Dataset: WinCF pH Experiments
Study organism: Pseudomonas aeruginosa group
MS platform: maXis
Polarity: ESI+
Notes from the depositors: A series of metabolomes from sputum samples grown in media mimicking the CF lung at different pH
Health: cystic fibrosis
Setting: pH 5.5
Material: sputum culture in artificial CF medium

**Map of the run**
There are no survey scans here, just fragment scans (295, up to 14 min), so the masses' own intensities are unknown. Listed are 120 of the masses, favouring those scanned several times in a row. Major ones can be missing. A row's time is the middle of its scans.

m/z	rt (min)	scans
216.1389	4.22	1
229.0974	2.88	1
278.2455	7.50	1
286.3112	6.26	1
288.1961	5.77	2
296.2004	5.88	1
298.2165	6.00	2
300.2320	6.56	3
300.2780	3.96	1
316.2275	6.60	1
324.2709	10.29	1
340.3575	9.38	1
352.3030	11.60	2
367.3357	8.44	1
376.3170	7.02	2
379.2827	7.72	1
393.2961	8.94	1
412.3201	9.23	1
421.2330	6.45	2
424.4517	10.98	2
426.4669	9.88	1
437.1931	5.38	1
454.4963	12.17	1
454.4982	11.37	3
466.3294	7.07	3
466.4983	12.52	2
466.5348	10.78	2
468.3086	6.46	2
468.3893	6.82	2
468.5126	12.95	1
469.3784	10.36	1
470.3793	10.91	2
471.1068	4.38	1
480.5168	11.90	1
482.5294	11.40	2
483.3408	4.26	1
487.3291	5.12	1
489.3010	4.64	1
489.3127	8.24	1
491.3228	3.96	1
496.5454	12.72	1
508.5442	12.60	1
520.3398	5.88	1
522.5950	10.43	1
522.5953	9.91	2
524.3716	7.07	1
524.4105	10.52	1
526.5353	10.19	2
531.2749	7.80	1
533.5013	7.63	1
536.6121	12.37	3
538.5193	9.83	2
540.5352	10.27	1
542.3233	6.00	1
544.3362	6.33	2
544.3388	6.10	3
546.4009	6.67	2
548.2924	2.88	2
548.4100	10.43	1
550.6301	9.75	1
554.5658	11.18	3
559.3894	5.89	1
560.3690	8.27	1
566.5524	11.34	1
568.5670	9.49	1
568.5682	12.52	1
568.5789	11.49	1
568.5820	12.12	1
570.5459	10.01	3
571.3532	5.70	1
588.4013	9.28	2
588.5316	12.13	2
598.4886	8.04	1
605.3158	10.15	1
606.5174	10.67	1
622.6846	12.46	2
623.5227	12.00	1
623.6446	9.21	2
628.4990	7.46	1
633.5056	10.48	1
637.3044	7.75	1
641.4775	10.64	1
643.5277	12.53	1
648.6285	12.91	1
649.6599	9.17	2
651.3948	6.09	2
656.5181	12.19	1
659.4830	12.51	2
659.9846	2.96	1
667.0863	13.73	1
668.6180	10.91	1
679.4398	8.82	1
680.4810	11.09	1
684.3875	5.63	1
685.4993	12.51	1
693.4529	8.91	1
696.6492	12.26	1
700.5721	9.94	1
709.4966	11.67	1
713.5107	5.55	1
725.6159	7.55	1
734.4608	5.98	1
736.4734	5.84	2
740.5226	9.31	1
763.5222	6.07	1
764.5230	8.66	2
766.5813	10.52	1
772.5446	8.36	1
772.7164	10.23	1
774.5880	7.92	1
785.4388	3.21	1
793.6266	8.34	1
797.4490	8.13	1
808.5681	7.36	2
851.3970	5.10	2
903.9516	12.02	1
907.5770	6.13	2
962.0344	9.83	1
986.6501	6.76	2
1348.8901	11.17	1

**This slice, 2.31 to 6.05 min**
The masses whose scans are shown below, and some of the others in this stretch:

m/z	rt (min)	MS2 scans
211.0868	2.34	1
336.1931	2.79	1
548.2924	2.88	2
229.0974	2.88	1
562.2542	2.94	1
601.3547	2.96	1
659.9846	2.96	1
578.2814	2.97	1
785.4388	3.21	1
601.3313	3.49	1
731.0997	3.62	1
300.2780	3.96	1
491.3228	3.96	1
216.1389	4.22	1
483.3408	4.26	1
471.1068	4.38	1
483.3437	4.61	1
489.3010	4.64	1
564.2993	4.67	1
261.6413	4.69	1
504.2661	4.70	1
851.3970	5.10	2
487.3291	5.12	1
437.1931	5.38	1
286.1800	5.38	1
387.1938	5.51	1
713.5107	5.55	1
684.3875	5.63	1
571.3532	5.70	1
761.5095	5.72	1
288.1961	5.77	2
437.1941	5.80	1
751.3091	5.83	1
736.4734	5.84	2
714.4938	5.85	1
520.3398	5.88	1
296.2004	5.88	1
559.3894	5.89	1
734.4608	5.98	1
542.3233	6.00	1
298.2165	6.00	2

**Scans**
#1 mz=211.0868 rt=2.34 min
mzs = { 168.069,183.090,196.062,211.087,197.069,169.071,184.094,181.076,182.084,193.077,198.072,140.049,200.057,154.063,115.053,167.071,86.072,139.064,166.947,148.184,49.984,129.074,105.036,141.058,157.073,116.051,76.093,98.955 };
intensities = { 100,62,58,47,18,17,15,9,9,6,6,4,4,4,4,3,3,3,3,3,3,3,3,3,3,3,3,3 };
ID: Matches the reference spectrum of Pyocyanin. Formula C13H10N2O, ion [M+H]+, structure c12nc3ccccc3n(C)c-1cccc2=O. A positional isomer or stereoisomer could give the same spectrum. (Diazanaphthalenes).
Fragment ions: 140.049 C10H6N+ | 168.069 C11H8N2+• | 181.076 C12H9N2+ | 183.090 C12H11N2+ | 193.077 C13H9N2+ | 196.062 C12H8N2O+• | 211.087 C13H11N2O+ (precursor)

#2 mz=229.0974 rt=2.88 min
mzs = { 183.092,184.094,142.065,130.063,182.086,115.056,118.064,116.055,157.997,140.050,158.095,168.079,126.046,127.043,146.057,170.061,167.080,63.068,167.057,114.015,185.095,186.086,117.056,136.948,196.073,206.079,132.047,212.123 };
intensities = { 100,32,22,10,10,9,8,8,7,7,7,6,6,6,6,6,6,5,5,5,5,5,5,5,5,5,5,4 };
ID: Likely formula C13H12N2O2 ([M+H]+, ion C13H13N2O2+). Confidence 0.85.
Fragment ions: 118.064 C8H8N+ | 140.050 C10H6N+ | 142.065 C10H8N+ | 183.092 C12H11N2+

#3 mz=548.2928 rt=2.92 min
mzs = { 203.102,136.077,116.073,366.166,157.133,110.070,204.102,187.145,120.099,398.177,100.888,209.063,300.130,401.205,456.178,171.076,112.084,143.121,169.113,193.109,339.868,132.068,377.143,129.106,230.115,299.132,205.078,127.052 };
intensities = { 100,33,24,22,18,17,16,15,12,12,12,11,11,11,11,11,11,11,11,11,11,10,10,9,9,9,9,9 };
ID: By mass alone: 171.076 C7H11N2O3+, 136.077 C8H10NO+, 110.070 C5H8N3+.

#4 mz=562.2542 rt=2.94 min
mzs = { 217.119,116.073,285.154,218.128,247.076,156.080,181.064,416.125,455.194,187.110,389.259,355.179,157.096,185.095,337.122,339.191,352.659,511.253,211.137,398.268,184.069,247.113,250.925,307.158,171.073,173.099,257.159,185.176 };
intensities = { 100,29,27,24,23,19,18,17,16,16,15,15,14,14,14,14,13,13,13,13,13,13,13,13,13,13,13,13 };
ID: By mass alone: 156.080 C11H10N+.

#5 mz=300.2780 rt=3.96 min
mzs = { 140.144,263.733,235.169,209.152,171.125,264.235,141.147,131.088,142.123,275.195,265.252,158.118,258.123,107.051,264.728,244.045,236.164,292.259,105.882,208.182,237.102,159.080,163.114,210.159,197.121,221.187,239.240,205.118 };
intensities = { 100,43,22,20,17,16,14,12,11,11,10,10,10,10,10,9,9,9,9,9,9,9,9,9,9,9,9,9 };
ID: No annotation.

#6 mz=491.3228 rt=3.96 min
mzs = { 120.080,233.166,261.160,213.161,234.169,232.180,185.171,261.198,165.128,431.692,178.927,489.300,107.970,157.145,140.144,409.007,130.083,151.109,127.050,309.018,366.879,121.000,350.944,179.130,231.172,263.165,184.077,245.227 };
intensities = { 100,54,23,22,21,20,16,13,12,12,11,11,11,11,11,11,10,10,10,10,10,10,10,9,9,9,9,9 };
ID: Best ion formula, uncertain: C26H43N4O5+. Confidence 0.84.
Fragment ions: 120.080 C8H10N+ | 127.050 C5H7N2O2+ | 140.144 C9H18N+ | 151.109 C8H13N3+• | 157.145 C7H17N4+ | 165.128 C11H17O+ | 179.130 C9H15N4+ | 213.161 C11H21N2O2+ | 232.180 C14H22N3+ | 233.166 C14H21N2O+ | 245.227 C18H29+ | 261.160 C15H21N2O2+ | 263.165 C16H23O3+
Possible structures for C26H42N4O5 [M+H]+ (probability): 15% CCC(C)C(NC(=O)C(NC(=O)C(CC(C)C)NC(=O)C(N)Cc1ccccc1)C(C)C)C(=O)O | 5% CC(C)CC(NC(=O)C(N)Cc1ccccc1)C(=O)NC(CC(C)C)C(=O)NC(C(=O)O)C(C)C | 80% other

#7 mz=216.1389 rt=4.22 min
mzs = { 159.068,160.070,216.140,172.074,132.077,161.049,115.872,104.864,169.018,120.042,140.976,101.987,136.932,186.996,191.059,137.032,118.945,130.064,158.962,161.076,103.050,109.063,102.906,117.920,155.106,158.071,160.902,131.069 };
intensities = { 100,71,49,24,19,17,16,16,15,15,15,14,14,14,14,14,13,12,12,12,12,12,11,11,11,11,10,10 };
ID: Likely formula C14H17NO ([M+H]+, ion C14H18NO+). Much of the strong signal is not assigned to this ion.

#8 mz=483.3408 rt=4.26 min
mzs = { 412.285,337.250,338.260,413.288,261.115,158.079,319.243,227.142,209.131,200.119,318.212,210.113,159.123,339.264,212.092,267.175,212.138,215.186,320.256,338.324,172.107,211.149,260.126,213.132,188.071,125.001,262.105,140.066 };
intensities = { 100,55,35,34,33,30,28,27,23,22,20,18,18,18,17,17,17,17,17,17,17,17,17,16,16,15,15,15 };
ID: [M+NH4]+ of C26H43NO6; best candidate, uncertain: glycocholic acid, CC(CCC(=O)NCC(=O)O)C1CCC2C3C(O)CC4CC(O)CCC4(C)C3CC(O)C12C. Confidence 0.52. Likely class: Steroids and steroid derivatives. A better scan would help confirm this.
Fragment ions: 188.071 C11H10NO2+ | 200.119 C14H16O+• | 209.131 C16H17+ | 210.113 C11H16NO3+ | 211.149 C16H19+ | 212.092 C10H14NO4+ | 227.142 C16H19O+ | 260.126 C15H18NO3+ | 319.243 C24H31+ | 320.256 C20H34NO2+ | 338.260 C24H34O+• | 339.264 C19H35N2O3+ | 412.285 C26H38NO3+
Possible structures for C26H43NO6 [M+NH4]+ (probability): 52% glycocholic acid, CC(CCC(=O)NCC(=O)O)C1CCC2C3C(O)CC4CC(O)CCC4(C)C3CC(O)C12C | 3% CC(CCC(=O)NCC(=O)O)C1CCC2C3CC(O)C4CC(O)CCC4(C)C3CC(O)C12C | 3% CC(CCC(=O)NCC(=O)O)C1CCC2C3CC(O)C4C(O)CCCC4(C)C3CC(O)C12C | 42% other

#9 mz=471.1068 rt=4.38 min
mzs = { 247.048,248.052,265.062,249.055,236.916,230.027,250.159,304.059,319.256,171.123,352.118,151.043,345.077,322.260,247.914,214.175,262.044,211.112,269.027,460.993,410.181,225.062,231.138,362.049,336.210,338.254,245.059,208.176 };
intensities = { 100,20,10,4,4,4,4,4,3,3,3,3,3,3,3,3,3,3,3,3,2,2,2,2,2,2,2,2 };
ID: Candidate ion formulas, none certain: C14H25N4O10P2+ 0.09.

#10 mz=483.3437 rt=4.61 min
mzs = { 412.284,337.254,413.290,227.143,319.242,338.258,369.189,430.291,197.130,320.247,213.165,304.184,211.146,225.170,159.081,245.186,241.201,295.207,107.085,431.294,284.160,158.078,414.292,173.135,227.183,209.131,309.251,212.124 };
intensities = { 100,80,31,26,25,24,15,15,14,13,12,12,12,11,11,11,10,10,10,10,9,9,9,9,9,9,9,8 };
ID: [M+NH4]+ of C26H43NO6; best candidate, uncertain: glycocholic acid, CC(CCC(=O)NCC(=O)O)C1CCC2C3C(O)CC4CC(O)CCC4(C)C3CC(O)C12C. Confidence 0.64. Likely class: Steroids and steroid derivatives.
Fragment ions: 107.085 C8H11+ | 159.081 C11H11O+ | 209.131 C16H17+ | 227.143 C16H19O+ | 245.186 C12H25N2O3+ | 319.242 C24H31+ | 320.247 C19H32N2O2+• | 337.254 C24H33O+ | 412.284 C26H38NO3+
Possible structures for C26H43NO6 [M+NH4]+ (probability): 64% glycocholic acid, CC(CCC(=O)NCC(=O)O)C1CCC2C3C(O)CC4CC(O)CCC4(C)C3CC(O)C12C | 8% CC(CCC(=O)NCC(=O)O)C1CCC2C3(O)CCC4CC(O)CCC4(C)C3CC(O)C12C | 3% CC(CCC(=O)NCC(=O)O)C1CCC2C3CC(O)C4CC(O)CCC4(C)C3CC(O)C12C | 25% other

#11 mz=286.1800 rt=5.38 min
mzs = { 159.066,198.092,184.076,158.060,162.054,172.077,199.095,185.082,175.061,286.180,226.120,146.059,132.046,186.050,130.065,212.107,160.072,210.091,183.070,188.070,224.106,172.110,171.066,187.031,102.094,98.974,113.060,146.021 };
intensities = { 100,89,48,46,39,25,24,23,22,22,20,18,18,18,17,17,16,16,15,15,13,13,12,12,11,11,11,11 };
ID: By mass alone: 130.065 C9H8N+, 113.060 C6H9O2+.

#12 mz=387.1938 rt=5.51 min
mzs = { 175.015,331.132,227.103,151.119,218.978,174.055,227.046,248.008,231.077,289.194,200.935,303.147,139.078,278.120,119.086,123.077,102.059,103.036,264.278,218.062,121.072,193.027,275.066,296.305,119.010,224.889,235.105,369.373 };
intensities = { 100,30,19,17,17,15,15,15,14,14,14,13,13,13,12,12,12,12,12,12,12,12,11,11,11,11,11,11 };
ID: Best ion formula, uncertain: C21H27N2O5+. A better scan would help confirm this.

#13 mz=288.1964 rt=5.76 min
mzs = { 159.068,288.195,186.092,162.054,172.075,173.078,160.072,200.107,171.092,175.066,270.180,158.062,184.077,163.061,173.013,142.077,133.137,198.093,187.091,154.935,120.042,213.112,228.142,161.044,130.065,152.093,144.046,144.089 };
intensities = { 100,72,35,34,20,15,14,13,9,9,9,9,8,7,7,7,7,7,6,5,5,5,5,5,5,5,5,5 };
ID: The ion is C18H26NO2+. A better scan would help confirm this. Confidence 0.97.
Fragment ions: 130.065 C9H8N+ | 159.068 C10H9NO+• | 162.054 C9H8NO2+ | 172.075 C11H10NO+ | 186.092 C12H12NO+ | 200.107 C13H14NO+ | 288.195 C18H26NO2+ (precursor)

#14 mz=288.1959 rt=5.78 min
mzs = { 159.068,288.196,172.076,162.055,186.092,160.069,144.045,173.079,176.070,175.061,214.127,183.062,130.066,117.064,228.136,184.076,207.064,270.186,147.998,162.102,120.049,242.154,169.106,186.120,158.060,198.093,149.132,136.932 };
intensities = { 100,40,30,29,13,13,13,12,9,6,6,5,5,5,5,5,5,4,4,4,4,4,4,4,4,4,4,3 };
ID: The ion is C18H26NO2+. Confidence 1.00. Likely class: Quinolines and derivatives.
Fragment ions: 144.045 C9H6NO+ | 159.068 C10H9NO+• | 162.055 C9H8NO2+ | 172.076 C11H10NO+ | 176.070 C10H10NO2+ | 186.092 C12H12NO+ | 270.186 C18H24NO+ | 288.196 C18H26NO2+ (precursor)

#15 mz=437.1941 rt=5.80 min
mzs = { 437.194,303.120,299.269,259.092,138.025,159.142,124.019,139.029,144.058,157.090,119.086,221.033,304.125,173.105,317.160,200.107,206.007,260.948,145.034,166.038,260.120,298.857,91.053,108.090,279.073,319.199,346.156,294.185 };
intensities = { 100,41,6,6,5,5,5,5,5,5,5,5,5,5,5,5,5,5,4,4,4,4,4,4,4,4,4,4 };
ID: Best ion formula, uncertain: C24H30NaO6+. A better scan would help confirm this.

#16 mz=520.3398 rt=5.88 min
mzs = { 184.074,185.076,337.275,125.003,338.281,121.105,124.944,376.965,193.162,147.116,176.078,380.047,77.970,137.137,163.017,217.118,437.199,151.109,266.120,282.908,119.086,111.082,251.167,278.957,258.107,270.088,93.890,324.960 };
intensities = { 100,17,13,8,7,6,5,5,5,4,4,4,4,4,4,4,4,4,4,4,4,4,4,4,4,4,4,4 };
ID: A weak lead: LPC 18:2, C26H50NO7P, [M+H]+. Confidence 0.58.
Fragment ions: 147.116 C11H15+ | 337.275 C21H37O3+ | 338.281 C17H41NO3P+

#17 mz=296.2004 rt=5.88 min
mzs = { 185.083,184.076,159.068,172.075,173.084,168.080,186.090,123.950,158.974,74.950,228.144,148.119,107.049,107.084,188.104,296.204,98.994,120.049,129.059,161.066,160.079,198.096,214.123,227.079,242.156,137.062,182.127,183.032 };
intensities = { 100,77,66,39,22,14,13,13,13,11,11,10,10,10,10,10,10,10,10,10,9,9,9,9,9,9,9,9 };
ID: Candidate ion formulas, none certain: C20H26NO+ 0.91. Top candidate: [M+H]+ of C20H25NO. If C20H26NO+: fragments: 214.123 C14H16NO+, 184.076 C12H10NO+, 172.075 C11H10NO+, 168.080 C12H10N+, 107.049 C7H7O+.

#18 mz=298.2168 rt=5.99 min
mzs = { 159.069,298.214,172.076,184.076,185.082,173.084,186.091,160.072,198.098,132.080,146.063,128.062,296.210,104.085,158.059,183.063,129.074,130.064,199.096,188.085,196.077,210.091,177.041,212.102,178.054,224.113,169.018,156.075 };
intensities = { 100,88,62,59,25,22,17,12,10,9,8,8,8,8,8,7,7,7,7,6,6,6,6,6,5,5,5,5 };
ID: Candidate ion formulas, none certain: C20H28NO+ 0.93. Top candidate: [M+H]+ of C20H27NO. If C20H28NO+: assigned ions: 186.091 C12H12NO+, 184.076 C12H10NO+, 172.076 C11H10NO+, 158.059 C10H8NO+, 132.080 C9H10N+, 130.064 C9H8N+.

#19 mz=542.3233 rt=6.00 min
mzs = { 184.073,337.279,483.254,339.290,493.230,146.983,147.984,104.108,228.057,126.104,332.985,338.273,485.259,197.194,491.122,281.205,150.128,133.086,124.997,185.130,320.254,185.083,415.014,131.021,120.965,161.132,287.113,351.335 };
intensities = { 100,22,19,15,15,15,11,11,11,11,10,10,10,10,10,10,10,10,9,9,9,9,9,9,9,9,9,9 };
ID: Best ion formula, uncertain: C28H49NO7P+. Confidence 0.84. Likely class: Glycerophospholipids.
Fragment ions: 104.108 C5H14NO+ | 146.983 C4H4O4P+ | 150.128 C10H16N+ | 161.132 C12H17+ | 184.073 C5H15NO4P+ | 339.290 C21H39O3+

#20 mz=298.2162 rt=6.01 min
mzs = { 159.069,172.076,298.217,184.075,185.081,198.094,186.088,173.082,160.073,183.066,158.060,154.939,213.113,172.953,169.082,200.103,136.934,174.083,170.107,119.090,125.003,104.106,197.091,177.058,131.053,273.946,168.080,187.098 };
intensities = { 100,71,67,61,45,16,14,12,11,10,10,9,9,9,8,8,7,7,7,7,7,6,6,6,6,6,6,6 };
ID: Candidate ion formulas, none certain: C20H28NO+ 0.83. Top candidate: [M+H]+ of C20H27NO. If C20H28NO+: peaks explained: 184.075 C12H10NO+, 172.076 C11H10NO+, 168.080 C12H10N+, 158.060 C10H8NO+.

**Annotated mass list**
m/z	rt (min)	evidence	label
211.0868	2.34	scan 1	putatively Pyocyanin, C13H10N2O [M+H]+
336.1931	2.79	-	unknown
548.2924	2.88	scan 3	unknown
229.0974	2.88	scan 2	probably C13H12N2O2 [M+H]+
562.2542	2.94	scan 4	unknown
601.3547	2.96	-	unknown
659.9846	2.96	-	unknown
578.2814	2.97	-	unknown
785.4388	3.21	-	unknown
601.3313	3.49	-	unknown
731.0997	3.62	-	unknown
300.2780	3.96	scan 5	unknown
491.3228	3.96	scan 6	tentatively C26H43N4O5+
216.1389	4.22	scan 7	probably C14H17NO [M+H]+ (the spectrum may be mixed)
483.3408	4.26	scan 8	tentatively glycocholic acid, C26H43NO6 [M+NH4]+
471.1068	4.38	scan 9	unknown
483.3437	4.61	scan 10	tentatively glycocholic acid, C26H43NO6 [M+NH4]+
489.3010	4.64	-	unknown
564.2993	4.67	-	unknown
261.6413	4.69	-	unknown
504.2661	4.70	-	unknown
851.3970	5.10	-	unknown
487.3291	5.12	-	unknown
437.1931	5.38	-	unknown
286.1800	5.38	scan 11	unknown
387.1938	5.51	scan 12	tentatively C21H27N2O5+
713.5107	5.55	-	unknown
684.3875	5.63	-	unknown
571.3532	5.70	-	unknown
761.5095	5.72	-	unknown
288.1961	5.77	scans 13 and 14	probably C18H26NO2+
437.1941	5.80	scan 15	tentatively C24H30NaO6+
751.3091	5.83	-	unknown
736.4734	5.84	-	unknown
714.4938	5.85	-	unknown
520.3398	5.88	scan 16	tentatively LPC 18:2, C26H50NO7P [M+H]+
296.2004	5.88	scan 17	unknown
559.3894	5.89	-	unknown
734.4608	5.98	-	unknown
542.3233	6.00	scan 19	tentatively C28H49NO7P+
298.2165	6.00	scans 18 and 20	unknown